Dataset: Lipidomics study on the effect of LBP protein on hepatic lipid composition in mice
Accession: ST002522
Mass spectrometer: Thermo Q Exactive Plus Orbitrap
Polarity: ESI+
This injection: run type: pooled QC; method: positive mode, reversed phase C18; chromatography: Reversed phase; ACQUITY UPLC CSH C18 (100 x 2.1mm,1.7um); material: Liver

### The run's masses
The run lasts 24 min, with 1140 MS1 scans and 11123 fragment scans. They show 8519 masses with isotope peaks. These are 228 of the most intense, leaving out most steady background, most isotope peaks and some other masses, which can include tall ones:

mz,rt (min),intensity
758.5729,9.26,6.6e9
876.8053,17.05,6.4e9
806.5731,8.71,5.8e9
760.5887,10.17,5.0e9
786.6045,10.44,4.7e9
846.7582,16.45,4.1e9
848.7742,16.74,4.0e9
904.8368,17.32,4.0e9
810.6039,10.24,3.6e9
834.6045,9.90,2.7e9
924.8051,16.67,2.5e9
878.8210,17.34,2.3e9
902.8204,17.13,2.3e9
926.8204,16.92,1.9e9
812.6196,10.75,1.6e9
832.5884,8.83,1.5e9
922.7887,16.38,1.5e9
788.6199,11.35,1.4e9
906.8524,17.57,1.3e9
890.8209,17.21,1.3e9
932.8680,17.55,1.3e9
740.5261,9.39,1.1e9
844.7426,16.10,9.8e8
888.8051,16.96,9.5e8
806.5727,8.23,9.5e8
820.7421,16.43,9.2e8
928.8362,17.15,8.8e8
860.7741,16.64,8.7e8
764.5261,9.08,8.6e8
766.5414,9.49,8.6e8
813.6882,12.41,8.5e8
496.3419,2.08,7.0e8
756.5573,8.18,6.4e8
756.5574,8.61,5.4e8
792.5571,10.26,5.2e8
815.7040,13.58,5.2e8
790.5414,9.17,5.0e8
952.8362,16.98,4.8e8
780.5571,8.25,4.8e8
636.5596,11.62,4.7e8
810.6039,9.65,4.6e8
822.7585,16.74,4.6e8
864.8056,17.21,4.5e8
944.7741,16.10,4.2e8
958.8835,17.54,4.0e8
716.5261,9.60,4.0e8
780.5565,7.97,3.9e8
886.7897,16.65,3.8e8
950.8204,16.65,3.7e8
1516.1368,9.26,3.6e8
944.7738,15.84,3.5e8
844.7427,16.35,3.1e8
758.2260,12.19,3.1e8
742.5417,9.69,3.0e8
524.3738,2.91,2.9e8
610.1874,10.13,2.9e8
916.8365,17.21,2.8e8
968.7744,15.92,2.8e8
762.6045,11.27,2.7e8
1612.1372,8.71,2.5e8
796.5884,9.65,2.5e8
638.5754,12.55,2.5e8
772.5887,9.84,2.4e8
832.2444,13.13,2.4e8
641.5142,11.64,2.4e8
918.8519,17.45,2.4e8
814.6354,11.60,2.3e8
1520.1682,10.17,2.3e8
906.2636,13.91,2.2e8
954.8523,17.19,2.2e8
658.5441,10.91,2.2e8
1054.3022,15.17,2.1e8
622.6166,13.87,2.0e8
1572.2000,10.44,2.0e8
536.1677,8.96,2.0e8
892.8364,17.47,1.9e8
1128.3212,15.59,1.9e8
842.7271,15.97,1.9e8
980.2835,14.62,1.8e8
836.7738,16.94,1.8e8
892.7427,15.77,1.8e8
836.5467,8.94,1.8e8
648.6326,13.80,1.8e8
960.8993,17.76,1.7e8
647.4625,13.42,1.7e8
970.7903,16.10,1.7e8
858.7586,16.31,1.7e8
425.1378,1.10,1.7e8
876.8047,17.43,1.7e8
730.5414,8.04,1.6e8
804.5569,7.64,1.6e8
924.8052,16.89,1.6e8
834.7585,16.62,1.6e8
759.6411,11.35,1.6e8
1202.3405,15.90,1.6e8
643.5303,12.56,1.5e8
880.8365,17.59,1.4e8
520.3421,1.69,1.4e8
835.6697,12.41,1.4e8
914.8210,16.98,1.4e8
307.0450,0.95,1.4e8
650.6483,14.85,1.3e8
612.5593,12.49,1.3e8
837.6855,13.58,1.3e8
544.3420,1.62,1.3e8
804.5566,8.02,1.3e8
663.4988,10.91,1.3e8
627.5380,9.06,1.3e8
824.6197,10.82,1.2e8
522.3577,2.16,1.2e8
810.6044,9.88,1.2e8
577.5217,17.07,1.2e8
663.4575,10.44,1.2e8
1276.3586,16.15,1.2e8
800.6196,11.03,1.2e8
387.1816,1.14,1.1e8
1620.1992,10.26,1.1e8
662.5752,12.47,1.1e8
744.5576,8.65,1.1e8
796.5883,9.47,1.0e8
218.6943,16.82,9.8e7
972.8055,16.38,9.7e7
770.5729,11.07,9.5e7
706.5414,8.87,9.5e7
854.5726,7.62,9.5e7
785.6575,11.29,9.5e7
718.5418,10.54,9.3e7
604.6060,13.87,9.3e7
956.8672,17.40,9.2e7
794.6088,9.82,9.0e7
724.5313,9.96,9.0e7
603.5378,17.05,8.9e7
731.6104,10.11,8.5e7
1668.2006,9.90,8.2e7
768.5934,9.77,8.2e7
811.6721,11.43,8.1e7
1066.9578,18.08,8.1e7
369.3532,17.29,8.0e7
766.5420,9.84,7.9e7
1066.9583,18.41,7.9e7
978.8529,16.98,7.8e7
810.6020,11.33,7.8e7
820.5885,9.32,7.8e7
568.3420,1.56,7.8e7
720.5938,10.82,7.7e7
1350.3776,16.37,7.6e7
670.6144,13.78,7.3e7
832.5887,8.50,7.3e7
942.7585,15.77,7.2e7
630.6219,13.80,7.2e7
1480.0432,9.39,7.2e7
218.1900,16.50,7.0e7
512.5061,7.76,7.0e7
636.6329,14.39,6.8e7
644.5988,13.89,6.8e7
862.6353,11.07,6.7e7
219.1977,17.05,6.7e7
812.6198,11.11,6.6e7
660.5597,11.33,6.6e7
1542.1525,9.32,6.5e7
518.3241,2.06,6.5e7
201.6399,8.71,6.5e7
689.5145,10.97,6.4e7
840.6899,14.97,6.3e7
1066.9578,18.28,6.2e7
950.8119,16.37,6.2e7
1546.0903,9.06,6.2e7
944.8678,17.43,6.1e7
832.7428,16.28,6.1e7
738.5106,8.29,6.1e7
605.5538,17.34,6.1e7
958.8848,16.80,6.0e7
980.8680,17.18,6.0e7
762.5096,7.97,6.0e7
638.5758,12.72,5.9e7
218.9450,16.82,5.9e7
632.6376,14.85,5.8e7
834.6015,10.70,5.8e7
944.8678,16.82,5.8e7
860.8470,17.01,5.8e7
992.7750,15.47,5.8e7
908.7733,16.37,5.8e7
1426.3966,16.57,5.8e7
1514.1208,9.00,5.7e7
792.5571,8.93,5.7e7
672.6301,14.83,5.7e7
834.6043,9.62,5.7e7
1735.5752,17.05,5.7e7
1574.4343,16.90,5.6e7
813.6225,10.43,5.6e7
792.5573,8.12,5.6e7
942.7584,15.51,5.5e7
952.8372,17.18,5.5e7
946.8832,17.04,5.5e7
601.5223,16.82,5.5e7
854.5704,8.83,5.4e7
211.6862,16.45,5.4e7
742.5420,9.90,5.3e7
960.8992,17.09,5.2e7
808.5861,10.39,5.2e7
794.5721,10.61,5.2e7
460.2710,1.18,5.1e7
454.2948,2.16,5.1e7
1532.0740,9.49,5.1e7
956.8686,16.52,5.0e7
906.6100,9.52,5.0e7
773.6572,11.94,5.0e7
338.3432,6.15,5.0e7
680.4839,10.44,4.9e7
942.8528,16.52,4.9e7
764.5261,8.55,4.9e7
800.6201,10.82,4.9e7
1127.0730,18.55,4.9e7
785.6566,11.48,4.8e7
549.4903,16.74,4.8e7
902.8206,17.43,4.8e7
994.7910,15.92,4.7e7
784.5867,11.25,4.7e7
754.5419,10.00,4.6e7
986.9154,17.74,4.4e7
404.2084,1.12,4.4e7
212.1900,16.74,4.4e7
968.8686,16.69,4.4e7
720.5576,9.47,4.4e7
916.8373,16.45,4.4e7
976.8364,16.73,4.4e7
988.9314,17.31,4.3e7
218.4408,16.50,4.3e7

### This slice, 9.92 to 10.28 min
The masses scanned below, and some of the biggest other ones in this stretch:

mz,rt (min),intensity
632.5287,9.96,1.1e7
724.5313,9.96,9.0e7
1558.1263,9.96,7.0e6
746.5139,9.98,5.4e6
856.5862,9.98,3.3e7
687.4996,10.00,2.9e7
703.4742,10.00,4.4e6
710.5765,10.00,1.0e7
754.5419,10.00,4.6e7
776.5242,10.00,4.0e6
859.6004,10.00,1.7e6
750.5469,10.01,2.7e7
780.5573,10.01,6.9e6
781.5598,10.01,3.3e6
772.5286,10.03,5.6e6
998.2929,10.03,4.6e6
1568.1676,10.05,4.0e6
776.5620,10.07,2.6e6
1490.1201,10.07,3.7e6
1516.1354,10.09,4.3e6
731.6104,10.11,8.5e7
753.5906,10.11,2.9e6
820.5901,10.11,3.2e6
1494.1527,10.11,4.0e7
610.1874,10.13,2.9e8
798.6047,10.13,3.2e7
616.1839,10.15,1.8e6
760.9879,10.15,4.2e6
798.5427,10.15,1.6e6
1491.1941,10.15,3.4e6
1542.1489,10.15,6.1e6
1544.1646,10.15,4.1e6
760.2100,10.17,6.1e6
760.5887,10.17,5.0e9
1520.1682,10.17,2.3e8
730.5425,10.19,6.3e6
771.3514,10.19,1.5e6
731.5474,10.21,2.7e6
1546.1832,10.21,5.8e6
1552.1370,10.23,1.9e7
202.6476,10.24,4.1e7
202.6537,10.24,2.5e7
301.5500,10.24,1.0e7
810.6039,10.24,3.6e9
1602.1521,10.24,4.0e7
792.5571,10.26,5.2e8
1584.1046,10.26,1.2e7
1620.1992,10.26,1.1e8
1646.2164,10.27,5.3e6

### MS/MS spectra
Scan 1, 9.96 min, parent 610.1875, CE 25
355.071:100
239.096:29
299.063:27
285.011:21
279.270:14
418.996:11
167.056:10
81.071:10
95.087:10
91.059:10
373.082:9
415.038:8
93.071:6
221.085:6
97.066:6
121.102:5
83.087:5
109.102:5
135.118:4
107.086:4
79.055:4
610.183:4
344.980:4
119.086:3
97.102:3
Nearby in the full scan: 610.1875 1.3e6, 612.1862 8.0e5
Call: Reads as siloxane background ion. A better scan would help confirm this. (p = 0.93)

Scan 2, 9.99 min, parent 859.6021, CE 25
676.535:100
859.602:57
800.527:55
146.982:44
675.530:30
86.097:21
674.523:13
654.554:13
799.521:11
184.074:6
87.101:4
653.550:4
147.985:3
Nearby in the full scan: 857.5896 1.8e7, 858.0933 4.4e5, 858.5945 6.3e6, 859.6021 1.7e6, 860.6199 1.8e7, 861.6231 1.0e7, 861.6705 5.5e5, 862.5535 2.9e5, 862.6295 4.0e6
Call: Tentative composition C49H84N2O8P+. This ion alone may not settle the call. (p = 0.61).
Assigned peaks: m/z 859.602 C49H84N2O8P+ precursor | m/z 800.527 C46H75NO8P+ | m/z 799.521 C46H74NO8P+• | m/z 184.074 C5H15NO4P+ | m/z 86.097 C5H12N+

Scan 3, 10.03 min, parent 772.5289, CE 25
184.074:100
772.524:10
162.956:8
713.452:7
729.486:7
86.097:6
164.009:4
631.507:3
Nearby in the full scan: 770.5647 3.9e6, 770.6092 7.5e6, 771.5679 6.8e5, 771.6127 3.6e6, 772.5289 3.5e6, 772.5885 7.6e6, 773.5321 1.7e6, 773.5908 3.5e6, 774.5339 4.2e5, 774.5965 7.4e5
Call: Tentative composition C43H76NNaO7P+. (p = 0.75) Likely class: Glycerophospholipids. A better scan would help confirm this. The spectrum may be mixed.
Assigned peaks: m/z 772.524 C43H76NNaO7P+ precursor | m/z 86.097 C5H12N+

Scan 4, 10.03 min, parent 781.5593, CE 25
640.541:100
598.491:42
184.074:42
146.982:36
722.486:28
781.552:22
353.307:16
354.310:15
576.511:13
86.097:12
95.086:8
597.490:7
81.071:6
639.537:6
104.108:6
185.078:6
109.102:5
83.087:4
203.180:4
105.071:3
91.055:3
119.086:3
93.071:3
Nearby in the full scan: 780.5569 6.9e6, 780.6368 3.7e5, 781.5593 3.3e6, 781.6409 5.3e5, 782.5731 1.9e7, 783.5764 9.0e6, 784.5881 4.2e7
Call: Tentative composition C44H79NO8P+. What was isolated is the M+1 isotope of that ion. (p = 0.76)

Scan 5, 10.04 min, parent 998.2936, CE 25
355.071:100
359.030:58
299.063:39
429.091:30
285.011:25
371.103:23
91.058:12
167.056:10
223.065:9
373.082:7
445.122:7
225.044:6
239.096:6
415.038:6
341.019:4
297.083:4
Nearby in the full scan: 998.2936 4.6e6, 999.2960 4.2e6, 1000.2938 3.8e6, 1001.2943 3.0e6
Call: Reads as siloxane background ion. (p = 0.95)

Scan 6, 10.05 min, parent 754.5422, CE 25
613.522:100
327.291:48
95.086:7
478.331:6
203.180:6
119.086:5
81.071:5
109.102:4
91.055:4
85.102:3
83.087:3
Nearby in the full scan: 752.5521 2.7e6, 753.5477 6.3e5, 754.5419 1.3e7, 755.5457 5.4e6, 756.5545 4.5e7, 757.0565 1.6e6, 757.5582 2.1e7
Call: Lipid: PE 37:4 (C42H76NO8P, [M+H]+).
Assigned peaks: m/z 613.522 C40H69O4+ | m/z 203.180 C15H23+ | m/z 119.086 C9H11+ | m/z 95.086 C7H11+ | m/z 81.071 C6H9+

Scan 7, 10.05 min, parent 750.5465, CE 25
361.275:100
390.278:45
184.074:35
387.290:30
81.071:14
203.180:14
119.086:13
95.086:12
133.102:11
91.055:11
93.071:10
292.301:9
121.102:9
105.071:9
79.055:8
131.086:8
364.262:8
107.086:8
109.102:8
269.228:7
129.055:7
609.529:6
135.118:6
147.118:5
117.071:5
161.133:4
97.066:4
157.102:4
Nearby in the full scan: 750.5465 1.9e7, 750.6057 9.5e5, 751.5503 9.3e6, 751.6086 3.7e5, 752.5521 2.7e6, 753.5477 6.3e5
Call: The ion is C43H77NO7P+. (p = 1.00). Likely class: Glycerophospholipids.
Assigned peaks: m/z 609.529 C41H69O3+ | m/z 390.278 C24H38O4+• | m/z 292.301 C20H38N+ | m/z 269.228 C20H29+ | m/z 203.180 C15H23+ | m/z 184.074 C5H15NO4P+ | m/z 161.133 C12H17+ | m/z 157.102 C12H13+ | m/z 147.118 C11H15+ | m/z 135.118 C10H15+ | m/z 133.102 C10H13+ | m/z 131.086 C10H11+ | m/z 129.055 C6H9O3+ | m/z 121.102 C9H13+ | m/z 119.086 C9H11+ | m/z 117.071 C9H9+ | m/z 109.102 C8H13+ | m/z 107.086 C8H11+ | m/z 105.071 C8H9+ | m/z 97.066 C6H9O+ | m/z 95.086 C7H11+ | m/z 93.071 C7H9+ | m/z 91.055 C7H7+ | m/z 81.071 C6H9+ | m/z 79.055 C6H7+

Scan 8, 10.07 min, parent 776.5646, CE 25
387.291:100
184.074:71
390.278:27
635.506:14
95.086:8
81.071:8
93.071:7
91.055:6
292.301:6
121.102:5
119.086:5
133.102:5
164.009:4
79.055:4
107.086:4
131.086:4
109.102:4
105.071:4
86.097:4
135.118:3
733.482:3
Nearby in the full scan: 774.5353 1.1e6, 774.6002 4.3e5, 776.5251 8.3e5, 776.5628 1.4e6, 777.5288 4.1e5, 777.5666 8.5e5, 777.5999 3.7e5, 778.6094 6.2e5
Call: The ion is C45H79NO7P+. (p = 1.00). Likely class: Glycerophospholipids.
Assigned peaks: m/z 635.506 C35H72O7P+ | m/z 390.278 C24H38O4+• | m/z 184.074 C5H15NO4P+ | m/z 133.102 C10H13+ | m/z 131.086 C10H11+ | m/z 121.102 C9H13+ | m/z 119.086 C9H11+ | m/z 109.102 C8H13+ | m/z 107.086 C8H11+ | m/z 105.071 C8H9+ | m/z 95.086 C7H11+ | m/z 93.071 C7H9+ | m/z 91.055 C7H7+ | m/z 81.071 C6H9+ | m/z 79.055 C6H7+

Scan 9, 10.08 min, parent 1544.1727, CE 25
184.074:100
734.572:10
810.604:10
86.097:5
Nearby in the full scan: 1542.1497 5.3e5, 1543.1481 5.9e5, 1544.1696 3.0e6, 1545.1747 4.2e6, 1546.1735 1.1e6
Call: Tentative composition C86H165N2O16P2+.
Assigned peaks: m/z 184.074 C5H15NO4P+ | m/z 86.097 C5H12N+

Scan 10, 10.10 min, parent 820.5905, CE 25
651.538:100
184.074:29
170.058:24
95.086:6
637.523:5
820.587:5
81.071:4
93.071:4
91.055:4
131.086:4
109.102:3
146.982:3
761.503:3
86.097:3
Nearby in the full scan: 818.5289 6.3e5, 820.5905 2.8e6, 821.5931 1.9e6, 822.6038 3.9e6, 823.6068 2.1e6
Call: [M+H]+ of C47H82NO8P; a weak lead is CCC=CCC=CCC=CCC=CCC=CCC=CCCC(=O)OC(COC(=O)CCCCCCCCCCCCCCCCC)COP(=O)(O)OCCN(C)C or something close to it. (p = 0.53). Likely class: Glycerophospholipids.
Possible structures for C47H82NO8P [M+H]+ (probability): CCC=CCC=CCC=CCC=CCC=CCC=CCCC(=O)OC(COC(=O)CCCCCCCCCCCCCCCCC)COP(=O)(O)OCCN(C)C, p=37% | CCC=CCC=CCC=CCC=CCC=CCC=CCCC(=O)OCC(COP(=O)(O)OCCN(C)C)OC(=O)CCCCCCCCCCCCCCCCC, p=29% | CCC=CCC=CCC=CCC=CCCCCCCC(=O)OC(COC(=O)CCCCCCCCCC=CCC=CCCCCC)COP(=O)(O)OCCN(C)C, p=5% | other, p=29%
Assigned peaks: m/z 820.587 C47H83NO8P+ precursor | m/z 184.074 C5H15NO4P+ | m/z 170.058 C4H13NO4P+ | m/z 95.086 C7H11+ | m/z 93.071 C7H9+ | m/z 91.055 C7H7+ | m/z 81.071 C6H9+

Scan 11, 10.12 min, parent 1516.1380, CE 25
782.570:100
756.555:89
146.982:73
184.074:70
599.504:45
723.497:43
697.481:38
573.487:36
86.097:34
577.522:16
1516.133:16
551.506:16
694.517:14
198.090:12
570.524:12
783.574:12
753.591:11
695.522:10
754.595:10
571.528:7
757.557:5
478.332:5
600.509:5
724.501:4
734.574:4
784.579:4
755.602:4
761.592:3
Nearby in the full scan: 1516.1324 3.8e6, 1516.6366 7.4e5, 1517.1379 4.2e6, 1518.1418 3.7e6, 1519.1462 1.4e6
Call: The ion is C84H161N2O16P2+. This ion alone may not settle the call. Much of the strong signal is not assigned to this ion.

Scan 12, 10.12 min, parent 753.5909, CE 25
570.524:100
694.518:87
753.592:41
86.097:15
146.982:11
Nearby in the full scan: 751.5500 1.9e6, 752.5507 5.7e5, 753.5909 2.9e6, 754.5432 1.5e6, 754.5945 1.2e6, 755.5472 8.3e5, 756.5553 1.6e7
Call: The ion is C41H83N2NaO6P+. (p = 0.98). Likely class: Sphingolipids.
Assigned peaks: m/z 753.592 C41H83N2NaO6P+ precursor | m/z 694.518 C38H74NNaO6P+ | m/z 86.097 C5H12N+

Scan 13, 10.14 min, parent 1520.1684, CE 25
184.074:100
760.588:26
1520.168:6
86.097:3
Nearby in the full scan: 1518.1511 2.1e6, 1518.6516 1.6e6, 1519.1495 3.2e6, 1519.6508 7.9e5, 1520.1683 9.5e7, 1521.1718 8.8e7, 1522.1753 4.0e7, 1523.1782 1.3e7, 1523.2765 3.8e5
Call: Probably PC 34:1, C42H82NO8P, as [2M+H]+. This ion alone may not settle the call. (p = 0.87).
Assigned peaks: m/z 1520.168 C84H165N2O16P2+ precursor | m/z 184.074 C5H15NO4P+

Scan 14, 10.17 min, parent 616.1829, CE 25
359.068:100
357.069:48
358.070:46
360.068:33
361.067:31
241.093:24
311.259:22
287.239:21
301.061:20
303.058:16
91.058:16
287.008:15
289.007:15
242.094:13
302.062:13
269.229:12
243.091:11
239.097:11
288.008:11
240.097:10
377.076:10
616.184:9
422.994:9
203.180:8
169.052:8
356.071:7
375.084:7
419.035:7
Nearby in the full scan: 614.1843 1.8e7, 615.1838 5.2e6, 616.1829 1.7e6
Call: Fragments with one fitting formula: 169.052 C9H5N4+.

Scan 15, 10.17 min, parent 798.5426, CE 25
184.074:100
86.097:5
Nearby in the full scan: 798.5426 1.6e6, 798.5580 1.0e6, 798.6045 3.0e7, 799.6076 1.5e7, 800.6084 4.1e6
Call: Appears at about the same time as scan 13, and the two masses fit one molecule, C42H82NO8P, as [2M+H]+ there and [M+K]+ here. So this ion is probably C42H82KNO8P+.
Assigned peaks: m/z 86.097 C5H12N+

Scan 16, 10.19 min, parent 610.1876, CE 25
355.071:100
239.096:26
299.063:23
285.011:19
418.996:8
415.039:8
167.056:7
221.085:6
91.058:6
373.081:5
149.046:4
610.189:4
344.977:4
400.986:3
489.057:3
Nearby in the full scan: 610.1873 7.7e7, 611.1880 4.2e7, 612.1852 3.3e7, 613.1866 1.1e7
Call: Reads as siloxane background ion. (p = 0.95)

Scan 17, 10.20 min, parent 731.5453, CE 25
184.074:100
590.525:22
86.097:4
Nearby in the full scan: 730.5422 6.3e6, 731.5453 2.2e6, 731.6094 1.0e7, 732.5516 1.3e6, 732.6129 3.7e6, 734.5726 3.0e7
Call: The ion is C40H77NO8P+. What was isolated is the M+1 isotope of that ion. (p = 0.98) The spectrum may be mixed.

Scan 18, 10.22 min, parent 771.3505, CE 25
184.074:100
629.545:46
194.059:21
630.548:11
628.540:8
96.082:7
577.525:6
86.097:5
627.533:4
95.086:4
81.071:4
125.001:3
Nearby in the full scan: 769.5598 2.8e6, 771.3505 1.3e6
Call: Fragments with one fitting formula: 96.082 C6H10N+, 86.097 C5H12N+.

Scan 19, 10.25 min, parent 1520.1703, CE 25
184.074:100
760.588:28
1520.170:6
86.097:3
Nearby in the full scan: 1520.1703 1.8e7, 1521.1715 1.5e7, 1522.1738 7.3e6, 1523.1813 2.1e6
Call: Probably PC 34:1, C42H82NO8P, as [2M+H]+. This ion alone may not settle the call. (p = 0.87).
Assigned peaks: m/z 1520.170 C84H165N2O16P2+ precursor | m/z 184.074 C5H15NO4P+

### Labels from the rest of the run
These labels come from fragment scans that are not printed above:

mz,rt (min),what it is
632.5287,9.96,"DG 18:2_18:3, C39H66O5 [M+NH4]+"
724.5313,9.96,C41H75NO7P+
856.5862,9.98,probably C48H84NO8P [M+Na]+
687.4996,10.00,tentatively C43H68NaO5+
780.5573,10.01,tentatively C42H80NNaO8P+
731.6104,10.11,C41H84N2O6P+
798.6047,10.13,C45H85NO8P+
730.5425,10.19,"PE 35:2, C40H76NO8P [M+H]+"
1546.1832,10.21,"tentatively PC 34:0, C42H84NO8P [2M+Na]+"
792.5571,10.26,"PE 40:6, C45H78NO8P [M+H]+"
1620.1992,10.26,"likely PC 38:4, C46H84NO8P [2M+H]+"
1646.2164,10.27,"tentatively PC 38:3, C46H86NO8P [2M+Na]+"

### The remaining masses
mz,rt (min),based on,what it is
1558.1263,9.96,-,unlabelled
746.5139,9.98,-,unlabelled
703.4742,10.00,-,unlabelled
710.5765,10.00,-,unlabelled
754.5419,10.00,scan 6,"PE 37:4, C42H76NO8P [M+H]+"
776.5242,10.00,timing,probably [M+Na]+ of the molecule that gives 754.5419 (PE 37:4)
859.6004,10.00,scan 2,tentatively C49H84N2O8P+
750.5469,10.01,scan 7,C43H77NO7P+
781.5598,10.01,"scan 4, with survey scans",probably an isotope peak of 780.5573
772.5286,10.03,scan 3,tentatively C43H76NNaO7P+ (the spectrum may be mixed)
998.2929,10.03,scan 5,probably a siloxane background ion
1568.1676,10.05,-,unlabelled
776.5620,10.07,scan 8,C45H79NO7P+
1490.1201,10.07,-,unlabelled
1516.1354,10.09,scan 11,probably C84H161N2O16P2+ (the spectrum may be mixed)
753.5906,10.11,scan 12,C41H83N2NaO6P+
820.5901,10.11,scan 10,"tentatively CCC=CCC=CCC=CCC=CCC=CCC=CCCC(=O)OC(COC(=O)CCCCCCCCCCCCCCCCC)COP(=O)(O)OCCN(C)C or an isomer, C47H82NO8P [M+H]+"
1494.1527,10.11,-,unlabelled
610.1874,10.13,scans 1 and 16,probably a siloxane background ion
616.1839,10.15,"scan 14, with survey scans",probably an isotope peak of 614.1837
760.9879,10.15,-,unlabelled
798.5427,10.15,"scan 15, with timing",probably [M+K]+ of the molecule that gives 1520.1682 (likely PC 34:1)
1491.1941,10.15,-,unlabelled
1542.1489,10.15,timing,probably [2M+Na]+ of the molecule that gives 1520.1682 (likely PC 34:1)
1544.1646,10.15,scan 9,tentatively C86H165N2O16P2+
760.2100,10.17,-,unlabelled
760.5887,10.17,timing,probably [M+H]+ of the molecule that gives 1520.1682 (likely PC 34:1)
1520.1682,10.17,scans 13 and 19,"likely PC 34:1, C42H82NO8P [2M+H]+"
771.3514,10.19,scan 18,unlabelled
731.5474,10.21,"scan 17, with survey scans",probably an isotope peak of 730.5425
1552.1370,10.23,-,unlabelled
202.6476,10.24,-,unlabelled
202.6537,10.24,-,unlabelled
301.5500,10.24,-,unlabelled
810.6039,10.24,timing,probably [M+H]+ of the molecule that gives 1620.1992 (likely PC 38:4)
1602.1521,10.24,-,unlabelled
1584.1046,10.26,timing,probably [2M+H]+ of the molecule that gives 792.5571 (PE 40:6)

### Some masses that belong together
- At 10.00 min, 2 masses probably come from one molecule, PE 37:4 (C42H76NO8P): 754.5419 [M+H]+ and 776.5242 [M+Na]+.
- At 10.17 min, 4 masses probably come from one molecule, likely PC 34:1 (C42H82NO8P): 1520.1682 [2M+H]+, 760.5887 [M+H]+, 798.5427 [M+K]+ and 1542.1489 [2M+Na]+.
- At 10.26 min, 2 masses probably come from one molecule, PE 40:6 (C45H78NO8P): 792.5571 [M+H]+ and 1584.1046 [2M+H]+.
- At 10.26 min, 2 masses probably come from one molecule, likely PC 38:4 (C46H84NO8P): 1620.1992 [2M+H]+ and 810.6039 [M+H]+.